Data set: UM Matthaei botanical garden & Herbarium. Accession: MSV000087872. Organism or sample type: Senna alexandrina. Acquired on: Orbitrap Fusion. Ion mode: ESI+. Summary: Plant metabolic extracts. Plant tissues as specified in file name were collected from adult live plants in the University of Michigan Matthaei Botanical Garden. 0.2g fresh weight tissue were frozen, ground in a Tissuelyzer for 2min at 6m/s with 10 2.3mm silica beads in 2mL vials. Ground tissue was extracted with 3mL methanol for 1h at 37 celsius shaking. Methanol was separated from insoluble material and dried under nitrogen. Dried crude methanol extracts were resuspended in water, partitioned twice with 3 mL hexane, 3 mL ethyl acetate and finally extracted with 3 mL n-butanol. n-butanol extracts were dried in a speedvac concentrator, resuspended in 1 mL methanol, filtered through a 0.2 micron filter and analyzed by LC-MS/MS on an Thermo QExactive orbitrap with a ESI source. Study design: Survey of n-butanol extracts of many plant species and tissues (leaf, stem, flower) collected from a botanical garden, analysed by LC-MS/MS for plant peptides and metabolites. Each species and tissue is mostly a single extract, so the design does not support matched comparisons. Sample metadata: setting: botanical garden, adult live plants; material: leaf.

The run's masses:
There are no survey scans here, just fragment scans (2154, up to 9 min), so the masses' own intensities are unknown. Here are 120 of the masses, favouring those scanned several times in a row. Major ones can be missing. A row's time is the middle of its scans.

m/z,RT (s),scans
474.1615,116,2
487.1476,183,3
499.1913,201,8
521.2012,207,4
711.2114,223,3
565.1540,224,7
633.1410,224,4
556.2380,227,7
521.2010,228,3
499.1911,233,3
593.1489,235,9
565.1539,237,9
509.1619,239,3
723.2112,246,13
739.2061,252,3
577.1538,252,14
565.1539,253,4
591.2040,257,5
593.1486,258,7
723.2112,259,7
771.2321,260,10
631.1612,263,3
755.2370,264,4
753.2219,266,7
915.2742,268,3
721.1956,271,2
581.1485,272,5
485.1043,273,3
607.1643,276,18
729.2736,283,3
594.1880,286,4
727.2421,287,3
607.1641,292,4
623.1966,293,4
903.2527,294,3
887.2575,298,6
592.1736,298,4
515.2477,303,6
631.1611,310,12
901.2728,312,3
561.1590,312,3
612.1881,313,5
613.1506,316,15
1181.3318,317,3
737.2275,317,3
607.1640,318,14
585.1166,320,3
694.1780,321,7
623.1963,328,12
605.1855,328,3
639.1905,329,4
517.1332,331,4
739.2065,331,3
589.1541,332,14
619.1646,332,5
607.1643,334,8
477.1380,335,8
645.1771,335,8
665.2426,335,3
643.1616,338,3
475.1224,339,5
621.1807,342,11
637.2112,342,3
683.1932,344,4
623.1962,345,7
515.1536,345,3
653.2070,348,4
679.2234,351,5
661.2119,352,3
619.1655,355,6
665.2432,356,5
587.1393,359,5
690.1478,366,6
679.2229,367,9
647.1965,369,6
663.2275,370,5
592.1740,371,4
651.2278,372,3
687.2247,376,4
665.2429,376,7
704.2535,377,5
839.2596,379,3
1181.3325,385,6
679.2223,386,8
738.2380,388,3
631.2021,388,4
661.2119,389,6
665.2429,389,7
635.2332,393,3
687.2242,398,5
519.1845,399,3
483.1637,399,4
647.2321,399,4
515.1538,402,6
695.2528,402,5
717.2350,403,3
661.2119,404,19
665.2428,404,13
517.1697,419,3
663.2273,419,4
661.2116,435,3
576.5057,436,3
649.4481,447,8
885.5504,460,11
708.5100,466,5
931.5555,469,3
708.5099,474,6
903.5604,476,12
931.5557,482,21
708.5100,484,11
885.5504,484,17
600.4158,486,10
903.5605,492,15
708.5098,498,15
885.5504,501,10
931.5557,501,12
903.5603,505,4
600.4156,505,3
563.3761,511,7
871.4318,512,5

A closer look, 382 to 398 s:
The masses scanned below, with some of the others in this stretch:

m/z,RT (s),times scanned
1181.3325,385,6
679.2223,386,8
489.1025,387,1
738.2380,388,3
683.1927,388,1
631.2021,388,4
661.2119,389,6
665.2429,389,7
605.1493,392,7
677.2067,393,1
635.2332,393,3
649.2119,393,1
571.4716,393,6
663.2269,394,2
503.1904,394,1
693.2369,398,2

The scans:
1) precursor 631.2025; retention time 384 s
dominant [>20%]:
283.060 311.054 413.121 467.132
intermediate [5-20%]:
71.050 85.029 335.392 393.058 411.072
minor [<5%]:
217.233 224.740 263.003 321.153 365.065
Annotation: Ion C31H35O14+, likely [M+H]+ of C31H34O14; structure open. Confidence 0.73.
Peak formulas, by exact mass: 71.050: C4H7O+; 85.029: C4H5O2+; 283.060: C16H11O5+; 311.054: C17H11O6+; 365.065: C20H13O7+; 411.072: C21H15O9+; 413.121: C22H21O8+; 467.132: C25H23O9+

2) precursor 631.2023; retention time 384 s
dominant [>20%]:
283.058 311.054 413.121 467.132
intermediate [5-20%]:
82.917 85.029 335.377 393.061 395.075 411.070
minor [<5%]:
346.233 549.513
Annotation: Ion C31H35O14+, likely [M+H]+ of C31H34O14; structure open. Confidence 0.72.
Peak formulas, by exact mass: 85.029: C4H5O2+; 311.054: C17H11O6+; 393.061: C21H13O8+; 395.075: C21H15O8+; 411.070: C21H15O9+; 467.132: C25H23O9+

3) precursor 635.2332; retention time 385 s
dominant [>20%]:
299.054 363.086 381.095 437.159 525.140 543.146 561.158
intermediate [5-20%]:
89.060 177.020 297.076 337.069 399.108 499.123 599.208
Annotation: Ion formula C31H39O14+; adduct and structure open. A better scan would help confirm this.

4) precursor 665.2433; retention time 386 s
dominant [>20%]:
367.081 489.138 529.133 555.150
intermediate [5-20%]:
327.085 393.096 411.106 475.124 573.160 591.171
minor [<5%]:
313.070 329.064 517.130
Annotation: Tentative composition C32H41O15+. A better scan would help confirm this. Some main peaks are unassigned, so the spectrum may be mixed.

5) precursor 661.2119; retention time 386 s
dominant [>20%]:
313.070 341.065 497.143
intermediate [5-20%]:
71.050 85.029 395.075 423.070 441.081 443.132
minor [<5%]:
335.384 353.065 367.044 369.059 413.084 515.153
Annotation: Tentative composition C32H37O15+. Confidence 0.69.
Peak formulas, by exact mass: 71.050: C4H7O+; 85.029: C4H5O2+; 341.065: C18H13O7+; 395.075: C21H15O8+; 423.070: C22H15O9+; 441.081: C22H17O10+; 443.132: C23H23O9+; 497.143: C26H25O10+; 515.153: C26H27O11+

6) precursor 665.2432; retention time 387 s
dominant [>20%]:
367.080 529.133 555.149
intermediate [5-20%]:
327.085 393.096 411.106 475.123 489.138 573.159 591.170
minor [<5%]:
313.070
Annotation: Tentative composition C32H41O15+. A better scan would help confirm this. Some main peaks are unassigned, so the spectrum may be mixed.

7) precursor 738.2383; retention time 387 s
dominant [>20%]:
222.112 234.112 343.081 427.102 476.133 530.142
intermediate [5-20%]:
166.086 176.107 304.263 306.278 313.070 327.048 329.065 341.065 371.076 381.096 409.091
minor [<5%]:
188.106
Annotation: Formula candidates: C37H40NO15+ 0.35.

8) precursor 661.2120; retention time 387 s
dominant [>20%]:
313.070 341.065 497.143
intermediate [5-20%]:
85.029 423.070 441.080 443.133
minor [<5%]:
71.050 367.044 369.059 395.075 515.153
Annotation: Tentative composition C32H37O15+. Confidence 0.69.
Peak formulas, by exact mass: 71.050: C4H7O+; 85.029: C4H5O2+; 341.065: C18H13O7+; 395.075: C21H15O8+; 423.070: C22H15O9+; 441.080: C22H17O10+; 443.133: C23H23O9+; 497.143: C26H25O10+

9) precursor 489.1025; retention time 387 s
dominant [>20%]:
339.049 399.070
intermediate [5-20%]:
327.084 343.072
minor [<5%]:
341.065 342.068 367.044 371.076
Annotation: Formula candidates: C15H25N2O14S+ 0.58. Top candidate: [M+H]+ of C15H24N2O14S. Assuming C15H25N2O14S+: peaks explained: 399.070 C12H19N2O11S+, 371.076 C11H19N2O10S+, 367.044 C11H15N2O10S+, 342.068 C10H16NO12+, 339.049 C10H15N2O9S+, 327.084 C10H19N2O8S+.

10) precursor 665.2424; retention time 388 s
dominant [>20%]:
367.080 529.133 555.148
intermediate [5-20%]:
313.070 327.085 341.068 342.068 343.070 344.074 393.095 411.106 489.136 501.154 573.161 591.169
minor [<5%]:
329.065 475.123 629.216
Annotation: Tentative composition C32H41O15+. A better scan would help confirm this. Some main peaks are unassigned, so the spectrum may be mixed.

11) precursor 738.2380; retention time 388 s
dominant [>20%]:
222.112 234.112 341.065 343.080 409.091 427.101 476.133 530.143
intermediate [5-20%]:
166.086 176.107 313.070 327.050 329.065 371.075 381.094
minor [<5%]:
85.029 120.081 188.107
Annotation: Formula candidates: C37H40NO15+ 0.32.

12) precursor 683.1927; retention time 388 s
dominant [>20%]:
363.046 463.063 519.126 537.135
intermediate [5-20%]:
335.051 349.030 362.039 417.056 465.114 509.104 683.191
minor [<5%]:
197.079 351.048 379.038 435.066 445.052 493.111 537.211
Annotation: Precursor loses C6H10O4 to 537.135. Formula candidates: C29H35N2O17+ 0.62. Assuming C29H35N2O17+: assigned product ions: 537.135 C23H25N2O13+, 519.126 C23H23N2O12+, 509.104 C21H21N2O13+, 465.114 C20H21N2O11+, 463.063 C19H15N2O12+, 445.052 C19H13N2O11+, 417.056 C18H13N2O10+, 363.046 C15H11N2O9+, 351.048 C14H11N2O9+.

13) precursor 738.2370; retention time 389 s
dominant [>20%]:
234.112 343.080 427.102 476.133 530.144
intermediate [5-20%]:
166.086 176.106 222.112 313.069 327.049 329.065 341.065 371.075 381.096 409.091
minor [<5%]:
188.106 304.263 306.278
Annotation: Formula candidates: C30H45NO18P+ 0.32.

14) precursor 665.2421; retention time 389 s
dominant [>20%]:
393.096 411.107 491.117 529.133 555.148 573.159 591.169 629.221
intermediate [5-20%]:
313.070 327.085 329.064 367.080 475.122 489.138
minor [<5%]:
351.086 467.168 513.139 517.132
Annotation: Tentative composition C32H41O15+. A better scan would help confirm this. Some main peaks are unassigned, so the spectrum may be mixed.

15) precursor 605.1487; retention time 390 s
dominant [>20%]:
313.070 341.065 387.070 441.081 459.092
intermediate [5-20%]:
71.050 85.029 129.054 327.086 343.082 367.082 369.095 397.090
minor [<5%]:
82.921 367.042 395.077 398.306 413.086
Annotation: Ion C28H29O15+, likely [M+H]+ of C28H28O15; structure open. Confidence 0.86. Class: Flavonoids.
Peak formulas, by exact mass: 71.050: C4H7O+; 85.029: C4H5O2+; 129.054: C6H9O3+; 327.086: C18H15O6+; 341.065: C18H13O7+; 343.082: C18H15O7+; 367.082: C20H15O7+; 369.095: C20H17O7+; 387.070: C19H15O9+; 397.090: C21H17O8+; 413.086: C21H17O9+; 441.081: C22H17O10+; 459.092: C22H19O11+

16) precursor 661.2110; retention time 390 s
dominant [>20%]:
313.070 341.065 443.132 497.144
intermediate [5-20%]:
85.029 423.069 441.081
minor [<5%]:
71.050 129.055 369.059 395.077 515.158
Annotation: Tentative composition C32H37O15+. Confidence 0.69.
Peak formulas, by exact mass: 71.050: C4H7O+; 85.029: C4H5O2+; 341.065: C18H13O7+; 395.077: C21H15O8+; 423.069: C22H15O9+; 441.081: C22H17O10+; 443.132: C23H23O9+; 497.144: C26H25O10+

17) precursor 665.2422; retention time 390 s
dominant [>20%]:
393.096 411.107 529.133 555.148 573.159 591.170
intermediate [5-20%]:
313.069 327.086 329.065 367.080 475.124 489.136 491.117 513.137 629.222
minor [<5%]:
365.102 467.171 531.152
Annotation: Tentative composition C32H41O15+. A better scan would help confirm this. Some main peaks are unassigned, so the spectrum may be mixed.

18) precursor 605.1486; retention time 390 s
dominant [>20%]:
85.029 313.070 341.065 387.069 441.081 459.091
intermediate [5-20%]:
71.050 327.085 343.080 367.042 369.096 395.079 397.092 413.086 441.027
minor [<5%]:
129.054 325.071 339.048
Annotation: Ion C28H29O15+, likely [M+H]+ of C28H28O15; structure open. Confidence 0.86. Class: Flavonoids.
Peak formulas, by exact mass: 71.050: C4H7O+; 85.029: C4H5O2+; 325.071: C18H13O6+; 341.065: C18H13O7+; 343.080: C18H15O7+; 369.096: C20H17O7+; 397.092: C21H17O8+; 413.086: C21H17O9+; 441.081: C22H17O10+; 459.091: C22H19O11+

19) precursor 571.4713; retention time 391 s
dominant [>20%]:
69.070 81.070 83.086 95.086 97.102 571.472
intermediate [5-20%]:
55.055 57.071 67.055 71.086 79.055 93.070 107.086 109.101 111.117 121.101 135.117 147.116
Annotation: Tentative composition C37H63O4+.
Peak formulas, by exact mass: 55.055: C4H7+; 57.071: C4H9+; 67.055: C5H7+; 69.070: C5H9+; 71.086: C5H11+; 79.055: C6H7+; 81.070: C6H9+; 83.086: C6H11+; 93.070: C7H9+; 95.086: C7H11+; 97.102: C7H13+; 107.086: C8H11+; 109.101: C8H13+; 111.117: C8H15+; 121.101: C9H13+; 135.117: C10H15+; 571.472: precursor

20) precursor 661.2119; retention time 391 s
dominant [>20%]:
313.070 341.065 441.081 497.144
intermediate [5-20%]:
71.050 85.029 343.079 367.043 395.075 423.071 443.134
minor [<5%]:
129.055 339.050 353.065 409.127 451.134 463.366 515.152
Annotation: Tentative composition C32H37O15+. Confidence 0.69.
Peak formulas, by exact mass: 71.050: C4H7O+; 85.029: C4H5O2+; 129.055: C6H9O3+; 341.065: C18H13O7+; 367.043: C19H11O8+; 395.075: C21H15O8+; 423.071: C22H15O9+; 441.081: C22H17O10+; 443.134: C23H23O9+; 497.144: C26H25O10+

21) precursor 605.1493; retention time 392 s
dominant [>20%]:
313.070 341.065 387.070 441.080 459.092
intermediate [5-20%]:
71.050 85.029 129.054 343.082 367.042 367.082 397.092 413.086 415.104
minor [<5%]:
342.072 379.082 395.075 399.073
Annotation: Ion C28H29O15+, likely [M+H]+ of C28H28O15; structure open. Confidence 0.86. Class: Flavonoids.
Peak formulas, by exact mass: 71.050: C4H7O+; 85.029: C4H5O2+; 129.054: C6H9O3+; 341.065: C18H13O7+; 343.082: C18H15O7+; 367.082: C20H15O7+; 379.082: C21H15O7+; 387.070: C19H15O9+; 397.092: C21H17O8+; 413.086: C21H17O9+; 415.104: C21H19O9+; 441.080: C22H17O10+; 459.092: C22H19O11+

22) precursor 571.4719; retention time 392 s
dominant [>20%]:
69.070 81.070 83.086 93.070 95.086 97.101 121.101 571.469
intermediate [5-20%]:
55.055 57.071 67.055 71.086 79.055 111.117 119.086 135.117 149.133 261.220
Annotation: Formula candidates: C37H63O4+ 0.89. Assuming C37H63O4+: assigned ions: 149.133 C11H17+, 135.117 C10H15+, 121.101 C9H13+, 119.086 C9H11+, 111.117 C8H15+, 97.101 C7H13+, 95.086 C7H11+, 93.070 C7H9+, 83.086 C6H11+, 81.070 C6H9+, 79.055 C6H7+, 71.086 C5H11+, 69.070 C5H9+, 67.055 C5H7+, 57.071 C4H9+, 55.055 C4H7+.

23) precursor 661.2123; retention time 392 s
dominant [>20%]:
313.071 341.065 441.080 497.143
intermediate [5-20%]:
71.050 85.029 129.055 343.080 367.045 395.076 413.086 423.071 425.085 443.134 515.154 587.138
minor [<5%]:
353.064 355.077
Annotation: Tentative composition C32H37O15+. Confidence 0.69.
Peak formulas, by exact mass: 71.050: C4H7O+; 85.029: C4H5O2+; 129.055: C6H9O3+; 341.065: C18H13O7+; 343.080: C18H15O7+; 367.045: C19H11O8+; 395.076: C21H15O8+; 413.086: C21H17O9+; 423.071: C22H15O9+; 441.080: C22H17O10+; 443.134: C23H23O9+; 497.143: C26H25O10+; 515.154: C26H27O11+; 587.138: C28H27O14+

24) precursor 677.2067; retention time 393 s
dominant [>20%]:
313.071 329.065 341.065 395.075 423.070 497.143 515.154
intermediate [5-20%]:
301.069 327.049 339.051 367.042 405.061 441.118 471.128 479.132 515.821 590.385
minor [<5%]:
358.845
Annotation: Tentative composition C32H37O16+. Confidence 0.55.
Peak formulas, by exact mass: 327.049: C17H11O7+; 329.065: C17H13O7+; 339.051: C18H11O7+; 341.065: C18H13O7+; 395.075: C21H15O8+; 423.070: C22H15O9+; 441.118: C23H21O9+; 471.128: C24H23O10+; 479.132: C26H23O9+; 497.143: C26H25O10+; 515.154: C26H27O11+

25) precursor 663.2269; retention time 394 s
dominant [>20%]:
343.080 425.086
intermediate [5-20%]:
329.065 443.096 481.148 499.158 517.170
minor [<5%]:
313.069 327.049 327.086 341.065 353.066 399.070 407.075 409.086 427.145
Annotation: Ion C32H39O15+, likely [M+H]+ of C32H38O15; structure open. Confidence 0.96.
Peak formulas, by exact mass: 329.065: C17H13O7+; 343.080: C18H15O7+; 425.086: C22H17O9+; 443.096: C22H19O10+; 481.148: C26H25O9+; 499.158: C26H27O10+; 517.170: C26H29O11+

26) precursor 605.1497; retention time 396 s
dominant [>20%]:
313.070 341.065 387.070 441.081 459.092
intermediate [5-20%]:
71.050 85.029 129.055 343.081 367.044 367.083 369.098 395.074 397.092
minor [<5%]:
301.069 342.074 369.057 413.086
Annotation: Ion C28H29O15+, likely [M+H]+ of C28H28O15; structure open. Confidence 0.86. Class: Flavonoids.
Peak formulas, by exact mass: 71.050: C4H7O+; 85.029: C4H5O2+; 129.055: C6H9O3+; 341.065: C18H13O7+; 343.081: C18H15O7+; 367.044: C19H11O8+; 367.083: C20H15O7+; 369.098: C20H17O7+; 387.070: C19H15O9+; 397.092: C21H17O8+; 413.086: C21H17O9+; 441.081: C22H17O10+; 459.092: C22H19O11+

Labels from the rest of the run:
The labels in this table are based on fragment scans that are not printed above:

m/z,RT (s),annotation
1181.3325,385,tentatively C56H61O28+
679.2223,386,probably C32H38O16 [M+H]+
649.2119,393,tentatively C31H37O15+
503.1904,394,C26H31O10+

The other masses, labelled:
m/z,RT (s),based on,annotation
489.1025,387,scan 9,no label
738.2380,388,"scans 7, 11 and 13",no label
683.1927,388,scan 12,no label
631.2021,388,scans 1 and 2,probably C31H34O14 [M+H]+
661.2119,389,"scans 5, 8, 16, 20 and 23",tentatively C32H37O15+
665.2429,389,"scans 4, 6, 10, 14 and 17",tentatively C32H41O15+ (the spectrum may be mixed)
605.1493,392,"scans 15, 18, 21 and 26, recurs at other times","probably C28H28O15 [M+H]+ (perhaps background, or a peak's tail)"
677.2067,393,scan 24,tentatively C32H37O16+
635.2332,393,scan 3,probably C31H39O14+
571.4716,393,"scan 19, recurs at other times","tentatively C37H63O4+ (perhaps background, or a peak's tail)"
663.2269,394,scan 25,probably C32H38O15 [M+H]+
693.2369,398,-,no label